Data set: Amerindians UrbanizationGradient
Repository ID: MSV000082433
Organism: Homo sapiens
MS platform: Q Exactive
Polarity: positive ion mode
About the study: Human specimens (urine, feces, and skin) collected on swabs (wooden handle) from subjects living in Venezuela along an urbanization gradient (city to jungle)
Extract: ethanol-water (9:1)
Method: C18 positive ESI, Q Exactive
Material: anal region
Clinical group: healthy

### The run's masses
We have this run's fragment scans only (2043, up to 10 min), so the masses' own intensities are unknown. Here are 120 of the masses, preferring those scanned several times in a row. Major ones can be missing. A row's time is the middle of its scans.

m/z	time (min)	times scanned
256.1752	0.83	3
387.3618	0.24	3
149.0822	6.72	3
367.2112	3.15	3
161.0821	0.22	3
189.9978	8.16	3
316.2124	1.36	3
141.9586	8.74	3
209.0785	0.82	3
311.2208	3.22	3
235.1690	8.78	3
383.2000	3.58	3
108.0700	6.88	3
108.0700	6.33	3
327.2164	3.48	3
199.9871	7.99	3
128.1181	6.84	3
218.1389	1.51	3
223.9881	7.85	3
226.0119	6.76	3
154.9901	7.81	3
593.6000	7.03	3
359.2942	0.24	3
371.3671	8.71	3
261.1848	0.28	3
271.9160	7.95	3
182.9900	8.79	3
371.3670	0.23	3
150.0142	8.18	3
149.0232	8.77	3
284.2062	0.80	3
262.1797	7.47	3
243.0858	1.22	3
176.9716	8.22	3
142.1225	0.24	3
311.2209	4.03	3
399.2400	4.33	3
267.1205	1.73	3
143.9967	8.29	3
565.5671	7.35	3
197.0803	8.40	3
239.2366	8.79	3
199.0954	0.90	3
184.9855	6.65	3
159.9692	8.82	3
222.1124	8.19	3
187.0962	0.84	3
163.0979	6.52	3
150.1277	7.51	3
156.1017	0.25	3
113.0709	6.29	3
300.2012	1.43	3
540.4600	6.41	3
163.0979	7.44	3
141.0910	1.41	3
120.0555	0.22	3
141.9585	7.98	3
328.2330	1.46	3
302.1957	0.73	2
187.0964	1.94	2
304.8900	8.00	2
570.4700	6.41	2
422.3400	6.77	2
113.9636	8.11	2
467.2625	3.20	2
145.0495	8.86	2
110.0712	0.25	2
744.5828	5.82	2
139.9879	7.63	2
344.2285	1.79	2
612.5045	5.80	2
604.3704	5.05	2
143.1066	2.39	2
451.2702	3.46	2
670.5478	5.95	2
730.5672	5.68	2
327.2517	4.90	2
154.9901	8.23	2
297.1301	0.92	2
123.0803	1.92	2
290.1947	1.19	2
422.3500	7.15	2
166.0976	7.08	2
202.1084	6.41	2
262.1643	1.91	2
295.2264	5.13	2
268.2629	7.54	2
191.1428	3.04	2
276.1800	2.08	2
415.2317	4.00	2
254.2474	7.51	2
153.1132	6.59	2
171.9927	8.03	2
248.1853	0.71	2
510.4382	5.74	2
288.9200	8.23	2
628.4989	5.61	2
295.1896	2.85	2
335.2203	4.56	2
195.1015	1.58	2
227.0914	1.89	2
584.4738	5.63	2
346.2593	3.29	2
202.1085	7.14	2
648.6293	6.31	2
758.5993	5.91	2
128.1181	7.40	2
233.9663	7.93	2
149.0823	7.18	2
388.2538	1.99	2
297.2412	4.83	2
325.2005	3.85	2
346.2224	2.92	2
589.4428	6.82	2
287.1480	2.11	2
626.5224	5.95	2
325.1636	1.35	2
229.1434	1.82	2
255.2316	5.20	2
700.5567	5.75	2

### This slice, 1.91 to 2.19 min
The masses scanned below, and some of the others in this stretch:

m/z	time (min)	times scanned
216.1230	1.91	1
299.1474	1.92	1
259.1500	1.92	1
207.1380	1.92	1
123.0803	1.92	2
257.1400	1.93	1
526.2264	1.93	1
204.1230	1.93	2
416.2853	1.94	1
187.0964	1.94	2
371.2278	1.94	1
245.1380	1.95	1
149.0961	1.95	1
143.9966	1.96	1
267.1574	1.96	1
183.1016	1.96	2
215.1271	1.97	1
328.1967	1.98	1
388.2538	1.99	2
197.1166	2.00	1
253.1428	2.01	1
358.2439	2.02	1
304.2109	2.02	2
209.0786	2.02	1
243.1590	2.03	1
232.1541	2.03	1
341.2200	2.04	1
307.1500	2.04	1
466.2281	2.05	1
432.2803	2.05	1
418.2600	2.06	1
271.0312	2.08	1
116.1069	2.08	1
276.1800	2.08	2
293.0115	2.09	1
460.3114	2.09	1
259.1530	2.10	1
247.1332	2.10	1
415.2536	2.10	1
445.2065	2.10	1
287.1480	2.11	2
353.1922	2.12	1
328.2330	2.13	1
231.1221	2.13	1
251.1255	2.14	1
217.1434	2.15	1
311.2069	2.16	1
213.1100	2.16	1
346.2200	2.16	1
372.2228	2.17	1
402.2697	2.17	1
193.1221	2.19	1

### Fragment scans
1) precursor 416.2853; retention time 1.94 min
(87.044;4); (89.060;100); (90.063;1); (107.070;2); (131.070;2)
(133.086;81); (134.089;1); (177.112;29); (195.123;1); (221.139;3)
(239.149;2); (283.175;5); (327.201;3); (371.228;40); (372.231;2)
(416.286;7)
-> Likely formula C18H38O9 ([M+NH4]+, ion C18H42NO9+). Confidence 0.84. Likely class: Organooxygen compounds.
Ranked candidates for C18H38O9 [M+NH4]+:
- 3,6,9,12,15,18,21,24-octaoxahexacosan-1-ol, CCOCCOCCOCCOCCOCCOCCOCCOCCO, p=41%
- other, p=59%
Annotated peaks:
- 89.060 C4H9O2+
- 133.086 C6H13O3+
- 177.112 C8H17O4+
- 283.175 C12H27O7+ (loss of C6H15NO2)
- 371.228 C16H35O9+ (loss of C2H7N)
- 416.286 C18H42NO9+ precursor

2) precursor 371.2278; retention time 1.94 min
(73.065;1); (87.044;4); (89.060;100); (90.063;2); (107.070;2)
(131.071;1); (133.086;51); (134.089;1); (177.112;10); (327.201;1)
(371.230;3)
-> [M+H]+ of C16H34O9: Octaethylene glycol, OCCOCCOCCOCCOCCOCCOCCOCCO. Confidence 0.92. Likely class: Organooxygen compounds.
Ranked candidates for C16H34O9 [M+H]+:
- Octaethylene glycol, OCCOCCOCCOCCOCCOCCOCCOCCO, p=92%
- other, p=8%
Annotated peaks:
- 89.060 C4H9O2+ (*CCOCCO)
- 133.086 C6H13O3+ (*CCOCCOCCO)
- 177.112 C8H17O4+ (*CCOCCOCCOCCO)
- 371.230 C16H35O9+ precursor

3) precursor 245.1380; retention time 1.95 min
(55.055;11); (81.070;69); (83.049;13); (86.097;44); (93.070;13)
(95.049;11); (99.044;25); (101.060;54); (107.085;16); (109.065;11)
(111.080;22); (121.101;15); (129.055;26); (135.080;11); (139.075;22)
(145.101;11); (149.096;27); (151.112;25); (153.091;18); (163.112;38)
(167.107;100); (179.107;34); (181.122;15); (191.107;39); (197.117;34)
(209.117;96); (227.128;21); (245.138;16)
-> Losses from the precursor: H2O to 227.128, 2 H2O to 209.117, 3 H2O to 191.107, CH2O2 + H2O to 181.122. Low-mass fragments fit 151.112 C10H15O+, 107.085 C8H11+, 93.070 C7H9+, 86.097 C5H12N+, 83.049 C5H7O+, 81.070 C6H9+, 55.055 C4H7+. Possible markers: 86.097 (leucine or isoleucine immonium).

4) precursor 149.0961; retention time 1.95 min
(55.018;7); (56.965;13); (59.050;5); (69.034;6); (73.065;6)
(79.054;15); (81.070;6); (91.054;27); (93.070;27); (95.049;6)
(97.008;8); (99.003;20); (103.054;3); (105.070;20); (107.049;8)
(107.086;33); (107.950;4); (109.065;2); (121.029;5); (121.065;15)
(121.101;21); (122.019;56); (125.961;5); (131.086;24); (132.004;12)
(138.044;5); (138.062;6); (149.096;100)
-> The ion is C10H13O+. Confidence 1.00.
Annotated peaks:
- 55.018 C3H3O+ (loss of C7H10)
- 59.050 C3H7O+ (loss of C7H6)
- 69.034 C4H5O+ (loss of C6H8)
- 73.065 C4H9O+ (loss of C6H4)
- 79.054 C6H7+ (loss of C4H6O)
- 81.070 C6H9+ (loss of C4H4O)
- 91.054 C7H7+ (loss of C3H6O)
- 93.070 C7H9+ (loss of C3H4O)
- 95.049 C6H7O+ (loss of C4H6)
- 103.054 C8H7+ (loss of C2H6O)
- 105.070 C8H9+ (loss of C2H4O)
- 107.049 C7H7O+ (loss of C3H6)
- 107.086 C8H11+ (loss of C2H2O)
- 109.065 C7H9O+ (loss of C3H4)
- 121.065 C8H9O+ (loss of C2H4)
- 131.086 C10H11+ (loss of H2O)
- 149.096 C10H13O+ precursor

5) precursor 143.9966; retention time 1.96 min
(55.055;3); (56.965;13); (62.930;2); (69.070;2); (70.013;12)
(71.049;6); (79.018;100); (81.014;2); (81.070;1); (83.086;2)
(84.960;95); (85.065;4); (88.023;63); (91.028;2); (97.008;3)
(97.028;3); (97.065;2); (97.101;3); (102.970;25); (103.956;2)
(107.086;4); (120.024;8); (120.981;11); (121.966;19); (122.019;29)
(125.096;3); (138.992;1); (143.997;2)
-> Likely inorganic or metal-containing ion. This scan alone may not settle the call. Confidence 0.78.

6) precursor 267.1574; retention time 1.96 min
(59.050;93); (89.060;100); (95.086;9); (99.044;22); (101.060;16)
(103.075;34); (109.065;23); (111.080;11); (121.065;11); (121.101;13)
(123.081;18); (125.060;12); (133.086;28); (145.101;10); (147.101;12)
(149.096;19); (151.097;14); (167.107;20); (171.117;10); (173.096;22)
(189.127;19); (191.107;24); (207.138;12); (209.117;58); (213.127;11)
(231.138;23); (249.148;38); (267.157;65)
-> Ion formula probably C15H23O4+. This scan alone may not settle the call. Confidence 0.84.
Annotated peaks:
- 59.050 C3H7O+
- 95.086 C7H11+ (loss of C8H12O4)
- 99.044 C5H7O2+ (loss of C10H16O2)
- 101.060 C5H9O2+ (loss of C10H14O2)
- 103.075 C5H11O2+ (loss of C10H12O2)
- 109.065 C7H9O+ (loss of C8H14O3)
- 111.080 C7H11O+ (loss of C8H12O3)
- 121.065 C8H9O+ (loss of C7H14O3)
- 125.060 C7H9O2+ (loss of C8H14O2)
- 145.101 C11H13+ (loss of C4H10O4)
- 147.101 C7H15O3+ (loss of C8H8O)
- 149.096 C10H13O+ (loss of C5H10O3)
- 151.097 C6H15O4+ (loss of C9H8)
- 167.107 C10H15O2+ (loss of C5H8O2)
- 171.117 C13H15+
- 173.096 C12H13O+
- 189.127 C13H17O+ (loss of C2H6O3)
- 191.107 C12H15O2+ (loss of C3H8O2)
- 207.138 C13H19O2+ (loss of C2H4O2)
- 209.117 C12H17O3+ (loss of C3H6O)
- 213.127 C15H17O+ (loss of 3 H2O)
- 231.138 C15H19O2+ (loss of 2 H2O)
- 249.148 C15H21O3+ (loss of H2O)
- 267.157 C15H23O4+ precursor

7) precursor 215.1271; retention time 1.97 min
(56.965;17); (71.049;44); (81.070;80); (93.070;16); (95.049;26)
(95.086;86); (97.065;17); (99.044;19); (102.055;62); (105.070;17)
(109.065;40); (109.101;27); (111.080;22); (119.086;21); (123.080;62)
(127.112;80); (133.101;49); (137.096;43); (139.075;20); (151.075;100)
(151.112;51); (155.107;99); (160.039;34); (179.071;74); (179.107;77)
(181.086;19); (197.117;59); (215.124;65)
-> Losses from the precursor: H2O to 197.117, 2 H2O to 179.107, C2H4O2 to 155.107, CH2O2 + H2O to 151.112. Low-mass fragments fit 151.112 C10H15O+, 109.101 C8H13+, 109.065 C7H9O+, 95.086 C7H11+, 93.070 C7H9+, 81.070 C6H9+, 71.049 C4H7O+.

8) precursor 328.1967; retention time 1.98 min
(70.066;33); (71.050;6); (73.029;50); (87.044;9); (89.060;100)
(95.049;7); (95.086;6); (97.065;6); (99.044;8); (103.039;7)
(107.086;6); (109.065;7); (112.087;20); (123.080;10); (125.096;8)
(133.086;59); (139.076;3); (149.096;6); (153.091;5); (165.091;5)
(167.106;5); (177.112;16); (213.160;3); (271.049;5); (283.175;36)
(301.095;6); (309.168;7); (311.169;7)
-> Ion formula probably C13H30NO8+. The call may need more than this one scan. Confidence 0.56.
Annotated peaks:
- 71.050 C4H7O+
- 73.029 C3H5O2+
- 87.044 C4H7O2+
- 89.060 C4H9O2+
- 95.049 C6H7O+
- 95.086 C7H11+
- 97.065 C6H9O+
- 99.044 C5H7O2+
- 103.039 C4H7O3+
- 107.086 C8H11+
- 109.065 C7H9O+
- 133.086 C6H13O3+ (loss of C7H17NO5)
- 149.096 C10H13O+
- 153.091 C9H13O2+
- 165.091 C10H13O2+
- 167.106 C10H15O2+
- 177.112 C8H17O4+ (loss of C5H13NO4)
- 283.175 C12H27O7+ (loss of CH3NO)
- 311.169 C13H27O8+ (loss of NH3)

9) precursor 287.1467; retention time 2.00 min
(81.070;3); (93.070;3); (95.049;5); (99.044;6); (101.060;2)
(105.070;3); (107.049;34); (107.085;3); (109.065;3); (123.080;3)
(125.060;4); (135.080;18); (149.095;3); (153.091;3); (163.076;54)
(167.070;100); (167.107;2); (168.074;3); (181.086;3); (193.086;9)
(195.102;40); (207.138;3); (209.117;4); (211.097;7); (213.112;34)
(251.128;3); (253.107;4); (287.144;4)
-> Likely formula C14H22O6 ([M+H]+, ion C14H23O6+). Confidence 0.85.
Ranked candidates for C14H22O6 [M+H]+:
- COc1cc(CCCO)cc(OC)c1OC(CO)CO, p=14%
- other, p=86%
Annotated peaks:
- 95.049 C6H7O+ (loss of C8H16O5)
- 99.044 C5H7O2+ (loss of C9H16O4)
- 107.049 C7H7O+ (loss of C7H16O5)
- 135.080 C9H11O+ (loss of C5H12O5)
- 167.070 C9H11O3+ (loss of C5H12O3)
- 193.086 C11H13O3+
- 195.102 C11H15O3+ (loss of C3H8O3)
- 211.097 C11H15O4+ (loss of C3H8O2)
- 213.112 C11H17O4+ (loss of C3H6O2)
- 253.107 C13H17O5+

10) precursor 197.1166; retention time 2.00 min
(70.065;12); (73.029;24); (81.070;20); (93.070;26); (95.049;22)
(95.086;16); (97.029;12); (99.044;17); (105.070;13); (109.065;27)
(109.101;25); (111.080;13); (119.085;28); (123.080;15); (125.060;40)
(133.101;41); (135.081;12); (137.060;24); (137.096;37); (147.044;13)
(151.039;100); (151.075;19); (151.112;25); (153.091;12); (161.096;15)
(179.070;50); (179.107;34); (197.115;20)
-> Losses from the precursor: H2O to 179.107, CH2O2 to 151.112, C2H4O2 to 137.096, CH2O2 + H2O to 133.101. Low-mass fragments fit 151.112 C10H15O+, 133.101 C10H13+, 119.085 C9H11+, 109.101 C8H13+, 109.065 C7H9O+, 105.070 C8H9+, 97.029 C5H5O2+, 95.086 C7H11+, 93.070 C7H9+, 81.070 C6H9+, 73.029 C3H5O2+.

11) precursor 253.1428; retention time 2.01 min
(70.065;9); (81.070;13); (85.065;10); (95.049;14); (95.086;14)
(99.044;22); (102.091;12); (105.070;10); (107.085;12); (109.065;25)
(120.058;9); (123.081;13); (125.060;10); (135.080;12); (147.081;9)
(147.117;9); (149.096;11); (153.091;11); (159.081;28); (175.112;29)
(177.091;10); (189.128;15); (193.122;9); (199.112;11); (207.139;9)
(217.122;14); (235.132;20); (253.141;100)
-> Losses from the precursor: H2O to 235.132, 2 H2O to 217.122, CH2O2 + H2O to 189.128, C6H10O4 to 107.085. Low-mass fragments fit 149.096 C10H13O+, 147.117 C11H15+, 125.060 C7H9O2+, 107.085 C8H11+, 105.070 C8H9+, 95.086 C7H11+, 95.049 C6H7O+, 85.065 C5H9O+, 81.070 C6H9+, 70.065 C4H8N+. Possible markers: 70.065 (proline immonium).

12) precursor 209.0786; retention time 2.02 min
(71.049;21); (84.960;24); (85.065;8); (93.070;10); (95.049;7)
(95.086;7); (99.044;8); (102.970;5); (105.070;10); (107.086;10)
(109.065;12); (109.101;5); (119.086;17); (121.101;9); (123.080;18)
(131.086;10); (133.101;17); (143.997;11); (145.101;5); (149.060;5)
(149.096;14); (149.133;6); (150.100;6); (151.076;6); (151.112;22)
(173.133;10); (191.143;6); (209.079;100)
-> Ion formula probably C9H14NaO4+. Confidence 0.56.
Annotated peaks:
- 71.049 C4H7O+ (loss of C5H7NaO3)
- 85.065 C5H9O+ (loss of C4H5NaO3)
- 93.070 C7H9+ (loss of C2H5NaO4)
- 95.049 C6H7O+ (loss of C3H7NaO3)
- 95.086 C7H11+ (loss of C2H3NaO4)
- 99.044 C5H7O2+ (loss of C4H7NaO2)
- 105.070 C8H9+
- 107.086 C8H11+ (loss of CH3NaO4)
- 109.065 C7H9O+ (loss of C2H5NaO3)
- 149.060 C9H9O2+
- 151.076 C9H11O2+
- 209.079 C9H14NaO4+ precursor

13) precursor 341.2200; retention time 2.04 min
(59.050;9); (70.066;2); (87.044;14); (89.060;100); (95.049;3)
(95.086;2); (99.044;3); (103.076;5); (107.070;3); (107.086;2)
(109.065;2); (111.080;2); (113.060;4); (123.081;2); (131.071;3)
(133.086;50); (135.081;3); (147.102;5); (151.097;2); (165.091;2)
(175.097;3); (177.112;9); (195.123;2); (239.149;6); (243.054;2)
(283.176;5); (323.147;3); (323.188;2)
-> Low-mass fragments fit 89.060 C4H9O2+, 87.044 C4H7O2+, 59.050 C3H7O+. Possible markers: 89.060 (polyethylene glycol unit).

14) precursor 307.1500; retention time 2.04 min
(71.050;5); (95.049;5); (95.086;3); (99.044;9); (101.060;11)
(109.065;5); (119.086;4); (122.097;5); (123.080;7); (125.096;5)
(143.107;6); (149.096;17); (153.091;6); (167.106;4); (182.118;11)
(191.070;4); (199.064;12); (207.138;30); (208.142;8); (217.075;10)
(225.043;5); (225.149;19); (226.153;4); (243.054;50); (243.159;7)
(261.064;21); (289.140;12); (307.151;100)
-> Likely formula C15H24O5 ([M+Na]+, ion C15H24NaO5+). Confidence 0.80.
Annotated peaks:
- 71.050 C4H7O+
- 95.049 C6H7O+
- 95.086 C7H11+
- 99.044 C5H7O2+
- 101.060 C5H9O2+
- 109.065 C7H9O+ (loss of C8H15NaO4)
- 119.086 C9H11+ (loss of C6H13NaO5)
- 143.107 C8H15O2+ (loss of C7H9NaO3)
- 149.096 C10H13O+ (loss of C5H11NaO4)
- 153.091 C9H13O2+ (loss of C6H11NaO3)
- 167.106 C10H15O2+ (loss of C5H9NaO3)
- 207.138 C13H19O2+ (loss of C2H5NaO3)
- 225.149 C13H21O3+ (loss of C2H3NaO2)
- 243.159 C13H23O4+ (loss of C2HNaO)
- 289.140 C15H22NaO4+ (loss of H2O)
- 307.151 C15H24NaO5+ precursor

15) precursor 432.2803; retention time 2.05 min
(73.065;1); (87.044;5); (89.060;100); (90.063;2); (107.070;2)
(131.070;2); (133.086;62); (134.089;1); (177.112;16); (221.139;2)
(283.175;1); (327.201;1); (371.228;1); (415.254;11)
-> Likely Nonaethylene glycol, OCCOCCOCCOCCOCCOCCOCCOCCOCCO (C18H38O10, [M+NH4]+). Confidence 0.88. Likely class: Organooxygen compounds.
Ranked candidates for C18H38O10 [M+NH4]+:
- Nonaethylene glycol, OCCOCCOCCOCCOCCOCCOCCOCCOCCO, p=88%
- other, p=12%
Annotated peaks:
- 87.044 C4H7O2+
- 89.060 C4H9O2+ (*CCOCCO)
- 133.086 C6H13O3+ (*CCOCCOCCO)
- 177.112 C8H17O4+ (*CCOCCOCCOCCO)
- 415.254 C18H39O10+ (loss of NH3)

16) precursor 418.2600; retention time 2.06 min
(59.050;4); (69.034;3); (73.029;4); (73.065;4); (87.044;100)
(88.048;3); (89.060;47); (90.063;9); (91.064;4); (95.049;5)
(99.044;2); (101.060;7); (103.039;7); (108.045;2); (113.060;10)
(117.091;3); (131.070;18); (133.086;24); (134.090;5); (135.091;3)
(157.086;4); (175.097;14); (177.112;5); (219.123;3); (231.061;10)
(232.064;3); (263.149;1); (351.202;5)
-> Low-mass fragments fit 103.039 C4H7O3+, 89.060 C4H9O2+, 87.044 C4H7O2+. Possible markers: 89.060 (polyethylene glycol unit). Candidate ion formulas, none certain: C24H36NO5+ 0.18.

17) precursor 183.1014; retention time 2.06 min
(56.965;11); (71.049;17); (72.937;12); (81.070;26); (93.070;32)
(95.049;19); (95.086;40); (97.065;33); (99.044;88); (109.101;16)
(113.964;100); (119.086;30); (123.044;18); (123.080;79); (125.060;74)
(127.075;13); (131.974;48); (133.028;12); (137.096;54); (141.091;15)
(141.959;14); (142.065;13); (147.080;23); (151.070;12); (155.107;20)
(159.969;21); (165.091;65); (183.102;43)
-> The ion is C10H15O3+. Confidence 0.99.
Annotated peaks:
- 71.049 C4H7O+ (loss of C6H8O2)
- 81.070 C6H9+ (loss of C4H6O3)
- 93.070 C7H9+ (loss of C3H6O3)
- 95.049 C6H7O+ (loss of C4H8O2)
- 95.086 C7H11+ (loss of C3H4O3)
- 97.065 C6H9O+ (loss of C4H6O2)
- 99.044 C5H7O2+ (loss of C5H8O)
- 109.101 C8H13+ (loss of C2H2O3)
- 119.086 C9H11+ (loss of CH2O2 + H2O)
- 123.044 C7H7O2+ (loss of C3H8O)
- 125.060 C7H9O2+ (loss of C3H6O)
- 127.075 C7H11O2+ (loss of C3H4O)
- 137.096 C9H13O+ (loss of CH2O2)
- 141.091 C8H13O2+ (loss of C2H2O)
- 147.080 C10H11O+ (loss of 2 H2O)
- 155.107 C9H15O2+ (loss of CO)
- 165.091 C10H13O2+ (loss of H2O)
- 183.102 C10H15O3+ precursor

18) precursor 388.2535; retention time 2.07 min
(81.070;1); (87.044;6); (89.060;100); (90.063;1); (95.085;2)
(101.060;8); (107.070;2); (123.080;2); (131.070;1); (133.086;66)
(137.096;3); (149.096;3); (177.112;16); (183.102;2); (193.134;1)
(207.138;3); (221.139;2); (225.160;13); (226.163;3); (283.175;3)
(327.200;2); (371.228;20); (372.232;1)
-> Comes out with scan 2, and together they fit one molecule, C16H34O9, as [M+H]+ there and [M+NH4]+ here. Likely Octaethylene glycol, OCCOCCOCCOCCOCCOCCOCCOCCO (C16H34O9, [M+NH4]+). Confidence 0.74. Likely class: Organooxygen compounds.
Ranked candidates for C16H34O9 [M+NH4]+:
- Octaethylene glycol, OCCOCCOCCOCCOCCOCCOCCOCCO, p=74%
- other, p=26%
Annotated peaks:
- 87.044 C4H7O2+
- 89.060 C4H9O2+ (*CCOCCO)
- 101.060 C5H9O2+
- 133.086 C6H13O3+ (*CCOCCOCCO)
- 177.112 C8H17O4+ (*CCOCCOCCOCCO)
- 371.228 C16H35O9+ (loss of NH3)

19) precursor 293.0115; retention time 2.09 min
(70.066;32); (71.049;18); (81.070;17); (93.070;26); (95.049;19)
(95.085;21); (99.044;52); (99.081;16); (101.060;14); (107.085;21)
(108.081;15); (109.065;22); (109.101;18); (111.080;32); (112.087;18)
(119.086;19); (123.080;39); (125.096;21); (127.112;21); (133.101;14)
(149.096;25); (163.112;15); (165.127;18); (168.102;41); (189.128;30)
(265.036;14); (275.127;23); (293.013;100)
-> Low-mass fragments fit 81.070 C6H9+, 71.049 C4H7O+, 70.066 C4H8N+. Possible markers: 70.066 (proline immonium).

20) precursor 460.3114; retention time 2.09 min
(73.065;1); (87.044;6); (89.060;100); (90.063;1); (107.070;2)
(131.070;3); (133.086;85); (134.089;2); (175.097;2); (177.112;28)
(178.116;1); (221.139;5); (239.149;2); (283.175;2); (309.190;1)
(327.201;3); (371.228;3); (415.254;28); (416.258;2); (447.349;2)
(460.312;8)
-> [M+NH4]+ of C20H42O10; best candidate, uncertain: PEG-10EO, CCOCCOCCOCCOCCOCCOCCOCCOCCOCCO. Confidence 0.55. Likely class: Organooxygen compounds.
Ranked candidates for C20H42O10 [M+NH4]+:
- PEG-10EO, CCOCCOCCOCCOCCOCCOCCOCCOCCOCCO, p=55%
- other, p=45%
Annotated peaks:
- 87.044 C4H7O2+
- 89.060 C4H9O2+
- 133.086 C6H13O3+
- 177.112 C8H17O4+
- 221.139 C10H21O5+
- 415.254 C18H39O10+ (loss of C2H7N)
- 460.312 C20H46NO10+ precursor

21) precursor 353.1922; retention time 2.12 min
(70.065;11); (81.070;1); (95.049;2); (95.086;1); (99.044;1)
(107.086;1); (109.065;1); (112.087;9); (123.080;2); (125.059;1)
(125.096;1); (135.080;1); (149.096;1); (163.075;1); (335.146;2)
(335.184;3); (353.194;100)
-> Low-mass fragments fit 95.086 C7H11+, 95.049 C6H7O+, 81.070 C6H9+, 70.065 C4H8N+. Possible markers: 70.065 (proline immonium).

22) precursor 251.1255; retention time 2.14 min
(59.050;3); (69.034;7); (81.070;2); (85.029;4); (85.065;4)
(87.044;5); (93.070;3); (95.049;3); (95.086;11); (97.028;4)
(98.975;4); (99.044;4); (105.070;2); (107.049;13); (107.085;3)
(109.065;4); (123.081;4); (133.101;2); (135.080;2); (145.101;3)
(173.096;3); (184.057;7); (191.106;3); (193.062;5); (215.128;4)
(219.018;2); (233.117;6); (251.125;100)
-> Ion formula probably C12H20NaO4+. Confidence 0.77.
Annotated peaks:
- 59.050 C3H7O+ (loss of C9H13NaO3)
- 69.034 C4H5O+ (loss of C8H15NaO3)
- 81.070 C6H9+ (loss of C6H11NaO4)
- 85.029 C4H5O2+ (loss of C8H15NaO2)
- 85.065 C5H9O+ (loss of C7H11NaO3)
- 87.044 C4H7O2+ (loss of C8H13NaO2)
- 93.070 C7H9+ (loss of C5H11NaO4)
- 95.049 C6H7O+ (loss of C6H13NaO3)
- 95.086 C7H11+ (loss of C5H9NaO4)
- 97.028 C5H5O2+ (loss of C7H15NaO2)
- 99.044 C5H7O2+ (loss of C7H13NaO2)
- 105.070 C8H9+
- 107.049 C7H7O+
- 107.085 C8H11+ (loss of C4H9NaO4)
- 109.065 C7H9O+ (loss of C5H11NaO3)
- 133.101 C10H13+
- 135.080 C9H11O+
- 145.101 C11H13+
- 173.096 C12H13O+
- 191.106 C12H15O2+
- 215.128 C11H19O4+ (loss of CHNa)
- 251.125 C12H20NaO4+ precursor

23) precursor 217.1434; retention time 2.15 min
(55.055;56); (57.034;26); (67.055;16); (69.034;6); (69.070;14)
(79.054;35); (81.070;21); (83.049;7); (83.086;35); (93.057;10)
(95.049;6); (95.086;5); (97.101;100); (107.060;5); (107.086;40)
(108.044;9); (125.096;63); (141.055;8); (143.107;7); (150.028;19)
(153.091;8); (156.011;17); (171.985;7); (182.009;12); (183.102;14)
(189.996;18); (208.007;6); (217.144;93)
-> Tentatively the lipid MG 8:0;O (C11H22O5, [M+H-H2O]+). Confidence 0.64.
Annotated peaks:
- 55.055 C4H7+ (loss of C7H14O4)
- 57.034 C3H5O+ (loss of C8H16O3)
- 67.055 C5H7+ (loss of C6H14O4)
- 69.034 C4H5O+ (loss of C7H16O3)
- 69.070 C5H9+ (loss of C6H12O4)
- 79.054 C6H7+
- 81.070 C6H9+ (loss of C5H12O4)
- 83.049 C5H7O+ (loss of C6H14O3)
- 83.086 C6H11+ (loss of C5H10O4)
- 95.049 C6H7O+
- 95.086 C7H11+ (loss of C4H10O4)
- 97.101 C7H13+ (loss of C4H8O4)
- 107.086 C8H11+
- 143.107 C8H15O2+ (loss of C3H6O2)
- 153.091 C9H13O2+
- 183.102 C10H15O3+
- 217.144 C11H21O4+ precursor

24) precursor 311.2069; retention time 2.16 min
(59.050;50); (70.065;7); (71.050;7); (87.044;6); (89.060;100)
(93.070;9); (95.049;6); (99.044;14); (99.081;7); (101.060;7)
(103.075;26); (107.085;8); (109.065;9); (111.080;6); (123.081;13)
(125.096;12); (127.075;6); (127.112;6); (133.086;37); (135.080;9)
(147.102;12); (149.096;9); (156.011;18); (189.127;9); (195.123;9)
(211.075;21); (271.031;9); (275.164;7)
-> Ion formula probably C14H31O7+. Confidence 0.64.
Annotated peaks:
- 59.050 C3H7O+
- 71.050 C4H7O+
- 87.044 C4H7O2+
- 89.060 C4H9O2+
- 93.070 C7H9+
- 95.049 C6H7O+
- 99.044 C5H7O2+
- 99.081 C6H11O+
- 101.060 C5H9O2+
- 103.075 C5H11O2+
- 107.085 C8H11+
- 109.065 C7H9O+
- 111.080 C7H11O+
- 127.075 C7H11O2+
- 127.112 C8H15O+
- 133.086 C6H13O3+ (loss of C8H18O4)
- 135.080 C9H11O+
- 147.102 C7H15O3+ (loss of C7H16O4)
- 149.096 C10H13O+
- 195.123 C8H19O5+ (loss of C6H12O2)

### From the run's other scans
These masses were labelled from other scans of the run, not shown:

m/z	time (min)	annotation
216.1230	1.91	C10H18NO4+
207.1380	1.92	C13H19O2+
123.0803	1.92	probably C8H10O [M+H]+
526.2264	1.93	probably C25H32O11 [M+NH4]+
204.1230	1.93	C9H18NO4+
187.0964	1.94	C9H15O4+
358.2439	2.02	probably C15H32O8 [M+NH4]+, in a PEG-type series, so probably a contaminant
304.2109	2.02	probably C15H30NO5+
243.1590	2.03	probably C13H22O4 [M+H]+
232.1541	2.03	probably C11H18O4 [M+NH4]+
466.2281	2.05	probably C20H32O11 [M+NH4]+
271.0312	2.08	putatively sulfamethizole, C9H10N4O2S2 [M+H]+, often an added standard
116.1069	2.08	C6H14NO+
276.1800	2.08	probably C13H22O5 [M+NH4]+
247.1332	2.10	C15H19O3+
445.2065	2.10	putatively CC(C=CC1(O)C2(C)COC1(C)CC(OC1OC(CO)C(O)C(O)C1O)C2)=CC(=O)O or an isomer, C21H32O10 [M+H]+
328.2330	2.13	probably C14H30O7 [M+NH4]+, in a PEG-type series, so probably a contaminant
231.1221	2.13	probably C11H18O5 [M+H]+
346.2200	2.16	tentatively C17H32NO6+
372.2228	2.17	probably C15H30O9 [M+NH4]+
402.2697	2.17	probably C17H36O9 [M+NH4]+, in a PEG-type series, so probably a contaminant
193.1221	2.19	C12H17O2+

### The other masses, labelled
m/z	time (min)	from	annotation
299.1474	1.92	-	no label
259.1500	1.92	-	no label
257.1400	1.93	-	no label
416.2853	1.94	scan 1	probably C18H38O9 [M+NH4]+, in a PEG-type series, so probably a contaminant
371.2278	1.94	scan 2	Octaethylene glycol, C16H34O9 [M+H]+, usually a lab contaminant
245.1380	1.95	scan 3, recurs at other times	no label (perhaps background, or a peak's tail)
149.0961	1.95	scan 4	C10H13O+
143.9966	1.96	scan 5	probably an inorganic or metal-containing ion
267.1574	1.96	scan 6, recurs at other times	tentatively C15H23O4+ (perhaps background, or a peak's tail)
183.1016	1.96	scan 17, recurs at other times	C10H15O3+ (perhaps background, or a peak's tail)
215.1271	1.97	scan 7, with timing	probably [M+H]+ of the molecule that gives 232.1541 (C11H18O4)
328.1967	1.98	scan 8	tentatively C13H30NO8+
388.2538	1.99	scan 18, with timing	probably [M+NH4]+ of the molecule that gives 371.2278 (Octaethylene glycol), usually a lab contaminant
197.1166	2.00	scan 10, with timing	probably [M+H-H2O]+ of the molecule that gives 232.1541 (C11H18O4)
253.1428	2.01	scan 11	no label
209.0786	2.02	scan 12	tentatively C9H14NaO4+
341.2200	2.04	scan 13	no label
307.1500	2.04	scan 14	probably C15H24O5 [M+Na]+
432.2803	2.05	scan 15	likely Nonaethylene glycol, C18H38O10 [M+NH4]+, usually a lab contaminant
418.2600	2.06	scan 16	no label
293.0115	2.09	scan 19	no label
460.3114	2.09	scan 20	tentatively PEG-10EO, C20H42O10 [M+NH4]+, usually a lab contaminant
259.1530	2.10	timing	probably [M+H]+ of the molecule that gives 276.1800 (C13H22O5)
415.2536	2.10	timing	probably [M+H]+ of the molecule that gives 432.2803 (likely Nonaethylene glycol), usually a lab contaminant
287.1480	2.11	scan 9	probably C14H22O6 [M+H]+
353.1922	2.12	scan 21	no label
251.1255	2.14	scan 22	tentatively C12H20NaO4+
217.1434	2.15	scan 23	tentatively MG 8:0;O, C11H22O5 [M+H-H2O]+
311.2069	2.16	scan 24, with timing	probably [M+H]+ of the molecule that gives 328.2330 (C14H30O7), in a PEG-type series, so probably a contaminant
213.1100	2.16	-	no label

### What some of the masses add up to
- At 1.94 min, 2 masses probably come from one molecule, Octaethylene glycol (C16H34O9), usually a lab contaminant: 371.2278 [M+H]+ and 388.2538 [M+NH4]+.
- At 2.03 min, 3 masses probably come from one molecule, C11H18O4: 232.1541 [M+NH4]+, 215.1271 [M+H]+ and 197.1166 [M+H-H2O]+.
- At 2.05 min, 2 masses probably come from one molecule, likely Nonaethylene glycol (C18H38O10), usually a lab contaminant: 432.2803 [M+NH4]+ and 415.2536 [M+H]+.
- At 2.08 min, 2 masses probably come from one molecule, C13H22O5: 276.1800 [M+NH4]+ and 259.1530 [M+H]+.
- At 2.13 min, 2 masses probably come from one molecule, C14H30O7, in a PEG-type series, so probably a contaminant: 328.2330 [M+NH4]+ and 311.2069 [M+H]+.